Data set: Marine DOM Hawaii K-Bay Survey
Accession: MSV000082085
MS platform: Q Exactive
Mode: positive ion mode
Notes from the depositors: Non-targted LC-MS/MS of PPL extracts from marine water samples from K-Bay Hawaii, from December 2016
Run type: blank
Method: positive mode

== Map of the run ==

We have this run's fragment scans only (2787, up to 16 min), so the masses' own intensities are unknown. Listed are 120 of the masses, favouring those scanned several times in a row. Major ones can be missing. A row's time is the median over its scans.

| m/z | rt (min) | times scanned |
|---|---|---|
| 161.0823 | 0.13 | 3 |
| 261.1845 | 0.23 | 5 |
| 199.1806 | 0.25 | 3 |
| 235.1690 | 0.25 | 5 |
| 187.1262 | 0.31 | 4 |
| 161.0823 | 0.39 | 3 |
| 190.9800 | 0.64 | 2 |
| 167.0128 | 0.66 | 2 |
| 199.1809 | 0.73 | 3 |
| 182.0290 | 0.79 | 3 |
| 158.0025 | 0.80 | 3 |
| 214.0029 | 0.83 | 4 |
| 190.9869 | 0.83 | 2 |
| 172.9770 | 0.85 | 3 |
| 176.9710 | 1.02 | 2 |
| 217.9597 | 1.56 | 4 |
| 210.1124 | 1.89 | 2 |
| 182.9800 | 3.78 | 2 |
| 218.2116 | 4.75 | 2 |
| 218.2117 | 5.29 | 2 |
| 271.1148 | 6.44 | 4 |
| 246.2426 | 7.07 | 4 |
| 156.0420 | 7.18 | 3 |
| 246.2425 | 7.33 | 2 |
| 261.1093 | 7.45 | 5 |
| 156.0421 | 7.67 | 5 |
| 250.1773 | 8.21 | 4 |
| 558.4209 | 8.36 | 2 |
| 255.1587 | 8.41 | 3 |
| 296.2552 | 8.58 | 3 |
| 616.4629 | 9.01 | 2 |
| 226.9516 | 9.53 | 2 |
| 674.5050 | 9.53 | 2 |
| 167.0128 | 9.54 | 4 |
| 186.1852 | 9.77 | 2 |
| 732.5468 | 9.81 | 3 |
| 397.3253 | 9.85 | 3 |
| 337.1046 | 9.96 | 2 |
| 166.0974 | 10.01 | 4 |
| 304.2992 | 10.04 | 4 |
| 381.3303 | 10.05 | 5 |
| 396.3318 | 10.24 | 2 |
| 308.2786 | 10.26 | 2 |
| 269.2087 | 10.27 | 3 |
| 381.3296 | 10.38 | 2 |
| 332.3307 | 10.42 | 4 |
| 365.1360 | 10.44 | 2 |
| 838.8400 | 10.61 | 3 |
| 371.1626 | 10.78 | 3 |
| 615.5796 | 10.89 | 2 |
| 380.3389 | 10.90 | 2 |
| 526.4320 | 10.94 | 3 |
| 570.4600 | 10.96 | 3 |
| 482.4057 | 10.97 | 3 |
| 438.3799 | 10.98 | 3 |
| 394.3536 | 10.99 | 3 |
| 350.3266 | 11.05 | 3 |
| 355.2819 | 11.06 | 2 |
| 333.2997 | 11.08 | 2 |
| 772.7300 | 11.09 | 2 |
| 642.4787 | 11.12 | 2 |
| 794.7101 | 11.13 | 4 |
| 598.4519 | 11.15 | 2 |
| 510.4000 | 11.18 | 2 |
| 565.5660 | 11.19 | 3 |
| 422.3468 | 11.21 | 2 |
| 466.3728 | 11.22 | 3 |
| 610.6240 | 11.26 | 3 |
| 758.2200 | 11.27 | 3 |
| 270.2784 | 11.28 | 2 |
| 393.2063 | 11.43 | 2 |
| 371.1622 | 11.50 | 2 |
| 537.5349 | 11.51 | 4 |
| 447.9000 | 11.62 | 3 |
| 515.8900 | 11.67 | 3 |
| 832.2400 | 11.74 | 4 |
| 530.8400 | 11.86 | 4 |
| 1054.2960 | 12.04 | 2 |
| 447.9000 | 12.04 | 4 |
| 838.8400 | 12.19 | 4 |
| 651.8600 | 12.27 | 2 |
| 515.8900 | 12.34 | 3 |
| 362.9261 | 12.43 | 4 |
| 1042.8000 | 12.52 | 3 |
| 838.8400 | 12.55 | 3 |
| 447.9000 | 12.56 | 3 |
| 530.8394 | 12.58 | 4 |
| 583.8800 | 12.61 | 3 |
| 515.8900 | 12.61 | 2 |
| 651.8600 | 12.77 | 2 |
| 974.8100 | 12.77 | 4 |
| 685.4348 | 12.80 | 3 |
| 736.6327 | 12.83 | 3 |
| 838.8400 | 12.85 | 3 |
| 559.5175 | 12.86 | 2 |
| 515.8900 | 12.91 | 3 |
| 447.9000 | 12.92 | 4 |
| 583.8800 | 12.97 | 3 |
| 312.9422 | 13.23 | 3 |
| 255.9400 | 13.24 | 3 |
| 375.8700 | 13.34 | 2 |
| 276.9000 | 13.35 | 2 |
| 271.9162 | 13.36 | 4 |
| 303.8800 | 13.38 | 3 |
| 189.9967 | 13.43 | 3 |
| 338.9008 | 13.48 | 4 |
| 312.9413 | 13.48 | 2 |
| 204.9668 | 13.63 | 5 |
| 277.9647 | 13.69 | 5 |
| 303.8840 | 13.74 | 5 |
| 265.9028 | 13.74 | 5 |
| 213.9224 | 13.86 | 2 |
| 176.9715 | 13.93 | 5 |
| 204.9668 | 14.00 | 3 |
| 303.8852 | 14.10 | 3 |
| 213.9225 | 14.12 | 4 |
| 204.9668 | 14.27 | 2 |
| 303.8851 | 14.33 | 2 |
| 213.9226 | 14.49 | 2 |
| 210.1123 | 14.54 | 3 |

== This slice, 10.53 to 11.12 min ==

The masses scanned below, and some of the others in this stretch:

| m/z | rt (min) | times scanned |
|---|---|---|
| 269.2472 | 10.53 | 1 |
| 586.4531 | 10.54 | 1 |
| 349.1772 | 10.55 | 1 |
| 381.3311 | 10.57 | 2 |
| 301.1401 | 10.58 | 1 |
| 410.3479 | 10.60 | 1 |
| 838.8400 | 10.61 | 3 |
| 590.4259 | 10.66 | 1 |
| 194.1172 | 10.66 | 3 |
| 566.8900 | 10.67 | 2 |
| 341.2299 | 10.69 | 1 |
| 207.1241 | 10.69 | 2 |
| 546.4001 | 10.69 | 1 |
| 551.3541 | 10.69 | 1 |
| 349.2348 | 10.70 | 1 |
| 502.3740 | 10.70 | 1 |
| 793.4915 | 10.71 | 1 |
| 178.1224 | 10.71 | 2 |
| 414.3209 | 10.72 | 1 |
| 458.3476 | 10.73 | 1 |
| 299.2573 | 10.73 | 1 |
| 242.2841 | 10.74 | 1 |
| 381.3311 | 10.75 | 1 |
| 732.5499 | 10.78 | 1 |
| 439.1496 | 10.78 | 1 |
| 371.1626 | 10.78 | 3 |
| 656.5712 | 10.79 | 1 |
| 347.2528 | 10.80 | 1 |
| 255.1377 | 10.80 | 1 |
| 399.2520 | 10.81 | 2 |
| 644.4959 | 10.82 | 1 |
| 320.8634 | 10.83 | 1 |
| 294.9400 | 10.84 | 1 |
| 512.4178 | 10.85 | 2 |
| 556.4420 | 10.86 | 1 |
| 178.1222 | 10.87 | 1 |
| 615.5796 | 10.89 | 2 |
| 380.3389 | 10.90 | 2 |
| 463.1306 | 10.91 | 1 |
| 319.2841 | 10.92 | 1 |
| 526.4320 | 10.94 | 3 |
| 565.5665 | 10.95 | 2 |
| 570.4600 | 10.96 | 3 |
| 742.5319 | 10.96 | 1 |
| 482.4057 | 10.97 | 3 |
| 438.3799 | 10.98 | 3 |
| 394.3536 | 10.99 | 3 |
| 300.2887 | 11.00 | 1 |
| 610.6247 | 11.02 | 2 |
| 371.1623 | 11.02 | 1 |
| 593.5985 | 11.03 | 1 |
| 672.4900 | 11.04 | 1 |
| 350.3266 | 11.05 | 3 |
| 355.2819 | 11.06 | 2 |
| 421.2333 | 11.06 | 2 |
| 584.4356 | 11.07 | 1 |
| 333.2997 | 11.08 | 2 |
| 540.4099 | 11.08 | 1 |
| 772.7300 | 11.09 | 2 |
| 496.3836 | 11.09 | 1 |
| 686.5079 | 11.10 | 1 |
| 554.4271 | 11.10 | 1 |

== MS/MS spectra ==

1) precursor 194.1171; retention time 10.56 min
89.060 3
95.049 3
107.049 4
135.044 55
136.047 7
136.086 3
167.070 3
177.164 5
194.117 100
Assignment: Composition C11H16NO2+; not identified further.
Structure candidates for C11H16NO2 [M]+, most likely first:
- 0.09 (4-carboxyphenyl)methyl-trimethylazanium, C[N+](C)(C)Cc1ccc(C(=O)O)cc1
- 0.05 C[N+](C)(C)CC(=O)c1ccc(O)cc1 (in silico)
- 0.86 none of these
Peak assignments:
- 95.049 C6H7O+ (loss of C5H9NO)
- 107.049 C7H7O+ (loss of C4H9NO)
- 135.044 C8H7O2+ (loss of C3H9N)
- 194.117 C11H16NO2+ precursor

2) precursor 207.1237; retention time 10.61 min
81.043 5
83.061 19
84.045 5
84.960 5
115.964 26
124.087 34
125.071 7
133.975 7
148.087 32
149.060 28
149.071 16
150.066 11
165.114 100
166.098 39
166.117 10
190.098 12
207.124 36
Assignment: Composition C10H15N4O+; not identified further.
Peak assignments:
- 83.061 C4H7N2+
- 84.045 C4H6NO+
- 124.087 C6H10N3+ (loss of C4H5NO)
- 125.071 C6H9N2O+ (loss of C4H6N2)
- 148.087 C8H10N3+ (loss of C2H5NO)
- 149.071 C8H9N2O+ (loss of C2H6N2)
- 165.114 C8H13N4+ (loss of C2H2O)
- 166.098 C8H12N3O+ (loss of C2H3N)
- 190.098 C10H12N3O+ (loss of NH3)
- 207.124 C10H15N4O+ precursor

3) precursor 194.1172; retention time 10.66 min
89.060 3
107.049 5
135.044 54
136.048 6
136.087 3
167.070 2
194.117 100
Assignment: Composition C11H16NO2+; not identified further.
Peak assignments:
- 107.049 C7H7O+ (loss of C4H9NO)
- 135.044 C8H7O2+ (loss of C3H9N)
- 194.117 C11H16NO2+ precursor

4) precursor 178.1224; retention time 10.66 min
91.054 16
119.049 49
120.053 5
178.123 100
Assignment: Composition C11H16NO+; not identified further.
Peak assignments:
- 91.054 C7H7+ (loss of C4H9NO)
- 119.049 C8H7O+ (loss of C3H9N)
- 178.123 C11H16NO+ precursor

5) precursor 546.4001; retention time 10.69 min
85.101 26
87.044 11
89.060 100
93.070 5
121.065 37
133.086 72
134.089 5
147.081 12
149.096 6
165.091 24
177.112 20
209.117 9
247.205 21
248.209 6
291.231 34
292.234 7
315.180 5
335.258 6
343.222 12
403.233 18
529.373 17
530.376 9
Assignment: [M+NH4]+ of C29H52O8; a weak lead is CCCCCCCCCc1ccc(OCCOCCOCCOCCOCCOCCOCCO)cc1 or something close to it. Likely class: Benzene and substituted derivatives.
Structure candidates for C29H52O8 [M+NH4]+, most likely first:
- 0.22 CCCCCCCCCc1ccc(OCCOCCOCCOCCOCCOCCOCCO)cc1
- 0.18 CCCCCCC(C)(C)c1ccc(OCCOCCOCCOCCOCCOCCOCCO)cc1
- 0.60 none of these
Peak assignments:
- 85.101 C6H13+
- 87.044 C4H7O2+
- 93.070 C7H9+
- 121.065 C8H9O+
- 147.081 C10H11O+
- 149.096 C10H13O+
- 165.091 C10H13O2+
- 209.117 C12H17O3+
- 247.205 C17H27O+
- 291.231 C19H31O2+
- 315.180 C16H27O6+
- 403.233 C20H35O8+
- 529.373 C29H53O8+ (loss of NH3)

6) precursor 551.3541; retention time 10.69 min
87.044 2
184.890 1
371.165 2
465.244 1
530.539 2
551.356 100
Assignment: Elutes with scan 5, and the two masses fit one molecule, C29H52O8, as [M+NH4]+ there and [M+Na]+ here. So this ion is probably C29H52NaO8+.
Structure candidates for C29H52O8 [M+Na]+, most likely first:
- 0.44 CCCCCCC(C)(C)c1ccc(OCCOCCOCCOCCOCCOCCOCCO)cc1
- 0.03 CCC(C)(C)CC(C)(C)c1ccc(OCCOCCOCCOCCOCCOCCOCCO)cc1 (in silico)
- 0.53 none of these
Peak assignments:
- 87.044 C4H7O2+
- 371.165 C16H28NaO8+
- 465.244 C23H38NaO8+ (loss of C6H14)
- 551.356 C29H52NaO8+ precursor

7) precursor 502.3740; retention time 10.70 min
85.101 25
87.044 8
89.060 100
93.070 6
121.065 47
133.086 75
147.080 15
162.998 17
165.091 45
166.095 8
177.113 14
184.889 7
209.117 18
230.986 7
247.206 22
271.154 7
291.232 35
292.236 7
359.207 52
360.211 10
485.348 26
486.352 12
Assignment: Likely formula C27H48O7 ([M+NH4]+, ion C27H52NO7+). Likely class: Benzene and substituted derivatives.
Structure candidates for C27H48O7 [M+NH4]+, most likely first:
- 0.21 CCCCCCC(C)(C)c1ccc(OCCOCCOCCOCCOCCOCCO)cc1
- 0.14 CCCCCCCCCc1ccc(OCCOCCOCCOCCOCCOCCO)cc1
- 0.65 none of these
Peak assignments:
- 85.101 C6H13+
- 87.044 C4H7O2+
- 93.070 C7H9+
- 121.065 C8H9O+
- 147.080 C10H11O+
- 165.091 C10H13O2+
- 209.117 C12H17O3+
- 247.206 C17H27O+
- 271.154 C14H23O5+
- 359.207 C18H31O7+
- 485.348 C27H49O7+ (loss of NH3)

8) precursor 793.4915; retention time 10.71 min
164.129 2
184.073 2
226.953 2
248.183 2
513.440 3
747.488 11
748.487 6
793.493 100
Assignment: Mass differences fit CH2O2 to 747.488.

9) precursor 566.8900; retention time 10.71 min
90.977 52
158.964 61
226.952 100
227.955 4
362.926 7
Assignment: Reads as salt cluster ion.

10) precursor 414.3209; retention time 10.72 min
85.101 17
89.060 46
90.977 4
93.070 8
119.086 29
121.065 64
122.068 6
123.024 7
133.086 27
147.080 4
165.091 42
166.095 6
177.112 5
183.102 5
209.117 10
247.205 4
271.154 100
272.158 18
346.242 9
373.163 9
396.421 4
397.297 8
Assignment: Likely formula C23H40O5 ([M+NH4]+, ion C23H44NO5+).
Peak assignments:
- 85.101 C6H13+
- 93.070 C7H9+
- 119.086 C9H11+
- 121.065 C8H9O+
- 147.080 C10H11O+
- 165.091 C10H13O2+
- 183.102 C10H15O3+
- 209.117 C12H17O3+
- 271.154 C14H23O5+
- 397.297 C23H41O5+ (loss of NH3)

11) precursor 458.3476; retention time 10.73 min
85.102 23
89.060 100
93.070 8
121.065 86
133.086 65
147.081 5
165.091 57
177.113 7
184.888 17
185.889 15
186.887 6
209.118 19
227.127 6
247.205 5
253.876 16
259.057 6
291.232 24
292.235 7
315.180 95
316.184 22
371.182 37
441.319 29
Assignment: Likely formula C25H44O6 ([M+NH4]+, ion C25H48NO6+). Likely class: Benzene and substituted derivatives.
Structure candidates for C25H44O6 [M+NH4]+, most likely first:
- 0.28 CCCCCCC(C)(C)c1ccc(OCCOCCOCCOCCOCCO)cc1
- 0.14 CCCCCCCCCc1ccc(OCCOCCOCCOCCOCCO)cc1
- 0.58 none of these
Peak assignments:
- 85.102 C6H13+
- 93.070 C7H9+
- 121.065 C8H9O+
- 147.081 C10H11O+
- 165.091 C10H13O2+
- 209.118 C12H17O3+
- 227.127 C12H19O4+
- 247.205 C17H27O+
- 315.180 C16H27O6+
- 441.319 C25H45O6+ (loss of NH3)

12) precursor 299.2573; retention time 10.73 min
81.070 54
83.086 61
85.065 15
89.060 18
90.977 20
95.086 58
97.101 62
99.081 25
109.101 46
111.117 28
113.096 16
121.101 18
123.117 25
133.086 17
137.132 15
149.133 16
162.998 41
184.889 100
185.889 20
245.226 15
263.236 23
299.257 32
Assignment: Likely formula C18H34O3 ([M+H]+, ion C18H35O3+). This scan alone may not settle the call.
Structure candidates for C18H34O3 [M+H]+, most likely first:
- 0.25 FA 18:1+1O, CCCCCCCCC1OC1CCCCCCCC(=O)O
- 0.04 10-Oxooctadecanoic acid, CCCCCCCCC(=O)CCCCCCCCC(=O)O
- 0.03 12-Oxooctadecanoic acid, CCCCCCC(=O)CCCCCCCCCCC(=O)O
- 0.68 none of these
Peak assignments:
- 81.070 C6H9+
- 83.086 C6H11+
- 85.065 C5H9O+
- 95.086 C7H11+
- 97.101 C7H13+
- 99.081 C6H11O+
- 109.101 C8H13+
- 111.117 C8H15+
- 113.096 C7H13O+
- 121.101 C9H13+
- 123.117 C9H15+
- 137.132 C10H17+
- 149.133 C11H17+
- 245.226 C18H29+ (loss of 3 H2O)
- 263.236 C18H31O+ (loss of 2 H2O)
- 299.257 C18H35O3+ precursor

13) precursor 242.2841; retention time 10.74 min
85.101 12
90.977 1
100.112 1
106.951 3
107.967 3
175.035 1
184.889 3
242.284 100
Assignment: Composition C16H36N+; not identified further. Likely class: Organonitrogen compounds.
Peak assignments:
- 85.101 C6H13+
- 100.112 C6H14N+
- 242.284 C16H36N+ precursor

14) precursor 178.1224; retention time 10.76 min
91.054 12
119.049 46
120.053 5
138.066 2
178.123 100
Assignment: Composition C11H16NO+; not identified further.
Peak assignments:
- 91.054 C7H7+ (loss of C4H9NO)
- 119.049 C8H7O+ (loss of C3H9N)
- 178.123 C11H16NO+ precursor

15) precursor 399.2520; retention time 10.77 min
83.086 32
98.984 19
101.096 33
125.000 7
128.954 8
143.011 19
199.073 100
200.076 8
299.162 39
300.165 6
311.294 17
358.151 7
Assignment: C18H39O7P, [M+H]+: Tri(butoxyethyl)phosphate or an isomer (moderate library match). CCCCOCCOP(=O)(OCCOCCCC)OCCOCCCC. Compound class: Organic phosphoric acids and derivatives.
Peak assignments:
- 83.086 C6H11+
- 98.984 H4O4P+
- 101.096 C6H13O+
- 125.000 C2H6O4P+
- 143.011 C2H8O5P+
- 199.073 C6H16O5P+
- 299.162 C12H28O6P+

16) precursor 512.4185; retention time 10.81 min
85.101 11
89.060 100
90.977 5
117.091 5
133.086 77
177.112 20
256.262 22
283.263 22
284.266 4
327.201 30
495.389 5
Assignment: Composition C26H58NO8+; not identified further. Likely class: Organooxygen compounds.
Peak assignments:
- 85.101 C6H13+
- 89.060 C4H9O2+
- 117.091 C6H13O2+
- 133.086 C6H13O3+
- 177.112 C8H17O4+
- 256.262 C16H34NO+
- 327.201 C14H31O8+
- 495.389 C26H55O8+ (loss of NH3)

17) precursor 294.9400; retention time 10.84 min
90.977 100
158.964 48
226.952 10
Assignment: Reads as salt cluster ion.

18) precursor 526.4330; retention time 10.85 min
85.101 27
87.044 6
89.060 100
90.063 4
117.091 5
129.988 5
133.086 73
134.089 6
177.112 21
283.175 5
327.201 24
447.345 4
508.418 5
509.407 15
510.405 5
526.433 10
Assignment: Likely formula C27H56O8 ([M+NH4]+, ion C27H60NO8+). Likely class: Organooxygen compounds.
Structure candidates for C27H56O8 [M+NH4]+, most likely first:
- 0.19 CCCCCCCCCCCCCOCCOCCOCCOCCOCCOCCOCCO
- 0.10 CCCCCCCCCCCC(C)OCCOCCOCCOCCOCCOCCOCCO (in silico)
- 0.71 none of these
Peak assignments:
- 85.101 C6H13+
- 87.044 C4H7O2+
- 117.091 C6H13O2+
- 283.175 C12H27O7+
- 327.201 C14H31O8+
- 508.418 C27H58NO7+ (loss of H2O)
- 509.407 C27H57O8+ (loss of NH3)
- 526.433 C27H60NO8+ precursor

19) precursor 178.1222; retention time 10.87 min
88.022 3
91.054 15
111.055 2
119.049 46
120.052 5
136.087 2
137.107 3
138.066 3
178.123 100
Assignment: Composition C11H16NO+; not identified further.
Peak assignments:
- 91.054 C7H7+ (loss of C4H9NO)
- 119.049 C8H7O+ (loss of C3H9N)
- 178.123 C11H16NO+ precursor

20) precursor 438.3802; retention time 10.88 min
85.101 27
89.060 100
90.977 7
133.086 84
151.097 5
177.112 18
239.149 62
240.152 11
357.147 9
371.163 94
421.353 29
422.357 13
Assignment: Likely formula C23H48O6 ([M+NH4]+, ion C23H52NO6+). Likely class: Organooxygen compounds.
Peak assignments:
- 85.101 C6H13+
- 151.097 C6H15O4+
- 239.149 C10H23O6+
- 421.353 C23H49O6+ (loss of NH3)

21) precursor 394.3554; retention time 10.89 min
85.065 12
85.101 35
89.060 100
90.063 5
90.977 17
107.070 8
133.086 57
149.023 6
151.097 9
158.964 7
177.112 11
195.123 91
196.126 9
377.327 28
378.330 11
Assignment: Likely formula C21H44O5 ([M+NH4]+, ion C21H48NO5+). Likely class: Organooxygen compounds.
Structure candidates for C21H44O5 [M+NH4]+, most likely first:
- 0.13 2-[2-[2-(2-tridecoxyethoxy)ethoxy]ethoxy]ethanol, CCCCCCCCCCCCCOCCOCCOCCOCCO
- 0.06 2-[2-[2-(2-tridecan-7-yloxyethoxy)ethoxy]ethoxy]ethanol, CCCCCCC(CCCCCC)OCCOCCOCCOCCO
- 0.04 CCCCCCCCCCCC(C)OCCOCCOCCOCCO (in silico)
- 0.77 none of these
Peak assignments:
- 85.065 C5H9O+
- 85.101 C6H13+
- 107.070 C4H11O3+
- 151.097 C6H15O4+
- 195.123 C8H19O5+
- 377.327 C21H45O5+ (loss of NH3)

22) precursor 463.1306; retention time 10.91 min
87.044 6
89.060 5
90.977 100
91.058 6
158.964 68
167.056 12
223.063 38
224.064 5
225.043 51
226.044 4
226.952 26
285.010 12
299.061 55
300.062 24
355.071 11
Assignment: Reads as siloxane background ion.

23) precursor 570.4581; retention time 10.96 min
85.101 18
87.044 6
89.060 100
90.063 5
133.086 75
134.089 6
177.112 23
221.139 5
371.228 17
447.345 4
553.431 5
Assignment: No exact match. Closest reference: Polidocanol, CCCCCCCCCCCCOCCOCCOCCOCCOCCOCCOCCOCCOCCO ([M+NH4]+ 600.4681), shifted by -30.0106 (-CH2O). Likely C29H60O9, observed as [M+NH4]+. The formula is firmer than the structure.
Peak assignments:
- 85.101 C6H13+
- 87.044 C4H7O2+
- 89.060 C4H9O2+
- 133.086 C6H13O3+
- 177.112 C8H17O4+
- 221.139 C10H21O5+
- 371.228 C16H35O9+
- 553.431 C29H61O9+ (loss of NH3)

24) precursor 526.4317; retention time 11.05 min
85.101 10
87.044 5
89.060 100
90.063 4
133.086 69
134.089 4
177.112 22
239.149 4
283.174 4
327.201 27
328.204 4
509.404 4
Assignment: Likely formula C27H56O8 ([M+NH4]+, ion C27H60NO8+). Likely class: Organooxygen compounds.
Structure candidates for C27H56O8 [M+NH4]+, most likely first:
- 0.19 CCCCCCCCCCCCCOCCOCCOCCOCCOCCOCCOCCO
- 0.10 CCCCCCCCCCCC(C)OCCOCCOCCOCCOCCOCCOCCO (in silico)
- 0.71 none of these
Peak assignments:
- 85.101 C6H13+
- 87.044 C4H7O2+
- 239.149 C10H23O6+
- 283.174 C12H27O7+
- 327.201 C14H31O8+
- 509.404 C27H57O8+ (loss of NH3)

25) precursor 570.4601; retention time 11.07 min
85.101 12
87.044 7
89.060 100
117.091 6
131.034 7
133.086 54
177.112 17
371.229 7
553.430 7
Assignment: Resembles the [M+NH4]+ spectrum of Polidocanol (CCCCCCCCCCCCOCCOCCOCCOCCOCCOCCOCCOCCOCCO, m/z 600.4681); the precursor differs by -CH2O. Formula C29H60O9, [M+NH4]+. Treat the relationship as a lead only.
Peak assignments:
- 85.101 C6H13+
- 87.044 C4H7O2+
- 89.060 C4H9O2+
- 117.091 C6H13O2+
- 133.086 C6H13O3+
- 177.112 C8H17O4+
- 371.229 C16H35O9+
- 553.430 C29H61O9+ (loss of NH3)

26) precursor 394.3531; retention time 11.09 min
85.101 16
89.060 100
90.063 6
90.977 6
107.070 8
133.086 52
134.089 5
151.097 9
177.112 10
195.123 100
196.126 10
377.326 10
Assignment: Likely formula C21H44O5 ([M+NH4]+, ion C21H48NO5+). Likely class: Organooxygen compounds.
Structure candidates for C21H44O5 [M+NH4]+, most likely first:
- 0.13 2-[2-[2-(2-tridecoxyethoxy)ethoxy]ethoxy]ethanol, CCCCCCCCCCCCCOCCOCCOCCOCCO
- 0.06 2-[2-[2-(2-tridecan-7-yloxyethoxy)ethoxy]ethoxy]ethanol, CCCCCCC(CCCCCC)OCCOCCOCCOCCO
- 0.04 CCCCCCCCCCCC(C)OCCOCCOCCOCCO (in silico)
- 0.77 none of these
Peak assignments:
- 85.101 C6H13+
- 107.070 C4H11O3+
- 151.097 C6H15O4+
- 195.123 C8H19O5+
- 377.326 C21H45O5+ (loss of NH3)

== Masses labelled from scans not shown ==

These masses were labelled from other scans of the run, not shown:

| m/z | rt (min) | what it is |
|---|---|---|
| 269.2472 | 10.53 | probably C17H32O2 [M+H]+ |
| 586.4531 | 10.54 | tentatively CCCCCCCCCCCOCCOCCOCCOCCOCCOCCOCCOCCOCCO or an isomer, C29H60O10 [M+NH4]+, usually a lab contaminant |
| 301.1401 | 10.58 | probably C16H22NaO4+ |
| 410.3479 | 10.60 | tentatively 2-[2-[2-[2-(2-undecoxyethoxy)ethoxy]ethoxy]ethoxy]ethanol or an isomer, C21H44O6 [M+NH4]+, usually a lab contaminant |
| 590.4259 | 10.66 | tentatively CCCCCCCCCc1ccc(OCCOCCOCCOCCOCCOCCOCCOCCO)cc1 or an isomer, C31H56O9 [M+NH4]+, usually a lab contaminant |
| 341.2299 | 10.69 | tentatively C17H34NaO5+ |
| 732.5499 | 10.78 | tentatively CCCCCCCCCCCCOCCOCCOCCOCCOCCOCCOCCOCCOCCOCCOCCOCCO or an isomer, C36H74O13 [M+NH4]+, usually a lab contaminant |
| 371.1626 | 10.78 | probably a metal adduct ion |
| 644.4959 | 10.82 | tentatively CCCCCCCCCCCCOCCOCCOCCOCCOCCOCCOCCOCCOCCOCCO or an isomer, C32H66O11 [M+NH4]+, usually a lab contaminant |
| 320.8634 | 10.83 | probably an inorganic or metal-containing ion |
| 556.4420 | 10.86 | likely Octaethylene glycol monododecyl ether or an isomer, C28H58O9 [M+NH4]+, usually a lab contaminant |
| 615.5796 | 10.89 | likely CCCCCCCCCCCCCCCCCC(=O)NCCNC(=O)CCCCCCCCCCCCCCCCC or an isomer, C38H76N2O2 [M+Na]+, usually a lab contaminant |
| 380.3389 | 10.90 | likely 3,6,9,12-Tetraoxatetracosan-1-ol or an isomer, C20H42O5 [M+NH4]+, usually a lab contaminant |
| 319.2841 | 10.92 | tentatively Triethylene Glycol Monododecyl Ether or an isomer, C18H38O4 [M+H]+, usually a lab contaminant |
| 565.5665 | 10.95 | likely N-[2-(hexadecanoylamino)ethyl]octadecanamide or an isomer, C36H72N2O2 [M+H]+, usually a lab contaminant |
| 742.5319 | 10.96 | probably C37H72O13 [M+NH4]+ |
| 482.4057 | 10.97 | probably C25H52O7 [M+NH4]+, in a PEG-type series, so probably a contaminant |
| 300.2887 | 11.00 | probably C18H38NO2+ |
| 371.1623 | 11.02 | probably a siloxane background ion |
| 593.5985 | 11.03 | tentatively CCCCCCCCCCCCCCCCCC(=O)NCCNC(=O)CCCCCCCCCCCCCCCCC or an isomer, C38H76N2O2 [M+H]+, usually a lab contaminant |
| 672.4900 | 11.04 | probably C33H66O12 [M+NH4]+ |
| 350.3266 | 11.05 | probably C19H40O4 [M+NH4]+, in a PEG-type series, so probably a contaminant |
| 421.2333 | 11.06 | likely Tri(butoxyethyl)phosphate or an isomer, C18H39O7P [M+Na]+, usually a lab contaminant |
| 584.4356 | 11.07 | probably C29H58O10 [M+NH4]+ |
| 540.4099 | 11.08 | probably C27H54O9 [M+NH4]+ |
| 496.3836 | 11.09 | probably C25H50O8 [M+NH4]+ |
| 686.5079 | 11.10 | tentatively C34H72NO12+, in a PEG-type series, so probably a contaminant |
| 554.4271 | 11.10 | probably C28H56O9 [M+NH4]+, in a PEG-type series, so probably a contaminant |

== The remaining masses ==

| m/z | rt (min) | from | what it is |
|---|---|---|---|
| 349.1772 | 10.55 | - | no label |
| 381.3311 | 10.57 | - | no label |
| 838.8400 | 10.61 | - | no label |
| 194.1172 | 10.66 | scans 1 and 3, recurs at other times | C11H16NO2+ (perhaps background, or a peak's tail) |
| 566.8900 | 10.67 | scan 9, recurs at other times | probably a salt cluster ion (perhaps background, or a peak's tail) |
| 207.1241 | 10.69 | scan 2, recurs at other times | C10H15N4O+ (perhaps background, or a peak's tail) |
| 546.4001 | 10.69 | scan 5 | tentatively CCCCCCCCCc1ccc(OCCOCCOCCOCCOCCOCCOCCO)cc1 or an isomer, C29H52O8 [M+NH4]+, usually a lab contaminant |
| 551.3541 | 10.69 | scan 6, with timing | probably [M+Na]+ of the molecule that gives 546.4001 (tentatively CCCCCCCCCc1ccc(OCCOCCOCCOCCOCCOCCOCCO)cc1 or an isomer), usually a lab contaminant |
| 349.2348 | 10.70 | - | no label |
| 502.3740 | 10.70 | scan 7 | probably C27H48O7 [M+NH4]+, in a PEG-type series, so probably a contaminant |
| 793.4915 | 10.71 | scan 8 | no label |
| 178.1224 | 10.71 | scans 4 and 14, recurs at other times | C11H16NO+ (perhaps background, or a peak's tail) |
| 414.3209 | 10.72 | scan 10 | probably C23H40O5 [M+NH4]+, in a PEG-type series, so probably a contaminant |
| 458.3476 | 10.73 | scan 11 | probably C25H44O6 [M+NH4]+, in a PEG-type series, so probably a contaminant |
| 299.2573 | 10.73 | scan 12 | probably C18H34O3 [M+H]+ |
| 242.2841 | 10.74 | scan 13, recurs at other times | C16H36N+ (perhaps background, or a peak's tail) |
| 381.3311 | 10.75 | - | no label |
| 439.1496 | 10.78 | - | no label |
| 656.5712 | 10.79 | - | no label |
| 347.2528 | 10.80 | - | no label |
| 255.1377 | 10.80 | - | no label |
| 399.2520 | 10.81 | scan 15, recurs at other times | tentatively Tri(butoxyethyl)phosphate or an isomer, C18H39O7P [M+H]+, usually a lab contaminant (perhaps background, or a peak's tail) |
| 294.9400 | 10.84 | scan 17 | probably a salt cluster ion |
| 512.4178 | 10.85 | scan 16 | C26H58NO8+, in a PEG-type series, so probably a contaminant |
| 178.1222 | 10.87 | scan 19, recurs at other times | C11H16NO+ (perhaps background, or a peak's tail) |
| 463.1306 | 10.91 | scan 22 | probably a siloxane background ion |
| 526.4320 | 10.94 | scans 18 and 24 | probably C27H56O8 [M+NH4]+, in a PEG-type series, so probably a contaminant |
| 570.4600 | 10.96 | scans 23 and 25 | probably C29H60O9 [M+NH4]+, in a PEG-type series, so probably a contaminant |
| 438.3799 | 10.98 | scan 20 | probably C23H48O6 [M+NH4]+, in a PEG-type series, so probably a contaminant |
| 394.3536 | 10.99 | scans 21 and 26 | probably C21H44O5 [M+NH4]+, in a PEG-type series, so probably a contaminant |
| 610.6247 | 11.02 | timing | probably [M+NH4]+ of the molecule that gives 593.5985 (C38H76N2O2), usually a lab contaminant |
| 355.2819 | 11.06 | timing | probably [M+Na]+ of the molecule that gives 350.3266 (C19H40O4), in a PEG-type series, so probably a contaminant |
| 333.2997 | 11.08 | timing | probably [M+H]+ of the molecule that gives 350.3266 (C19H40O4), in a PEG-type series, so probably a contaminant |
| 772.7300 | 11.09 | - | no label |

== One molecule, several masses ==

- At 10.69 min, 2 masses probably come from one molecule, tentatively CCCCCCCCCc1ccc(OCCOCCOCCOCCOCCOCCOCCO)cc1 or an isomer (C29H52O8), usually a lab contaminant: 546.4001 [M+NH4]+ and 551.3541 [M+Na]+.
- At 11.03 min, 2 masses probably come from one molecule, tentatively CCCCCCCCCCCCCCCCCC(=O)NCCNC(=O)CCCCCCCCCCCCCCCCC or an isomer (C38H76N2O2), usually a lab contaminant: 593.5985 [M+H]+ and 610.6247 [M+NH4]+.
- At 11.05 min, 3 masses probably come from one molecule, C19H40O4, in a PEG-type series, so probably a contaminant: 350.3266 [M+NH4]+, 333.2997 [M+H]+ and 355.2819 [M+Na]+.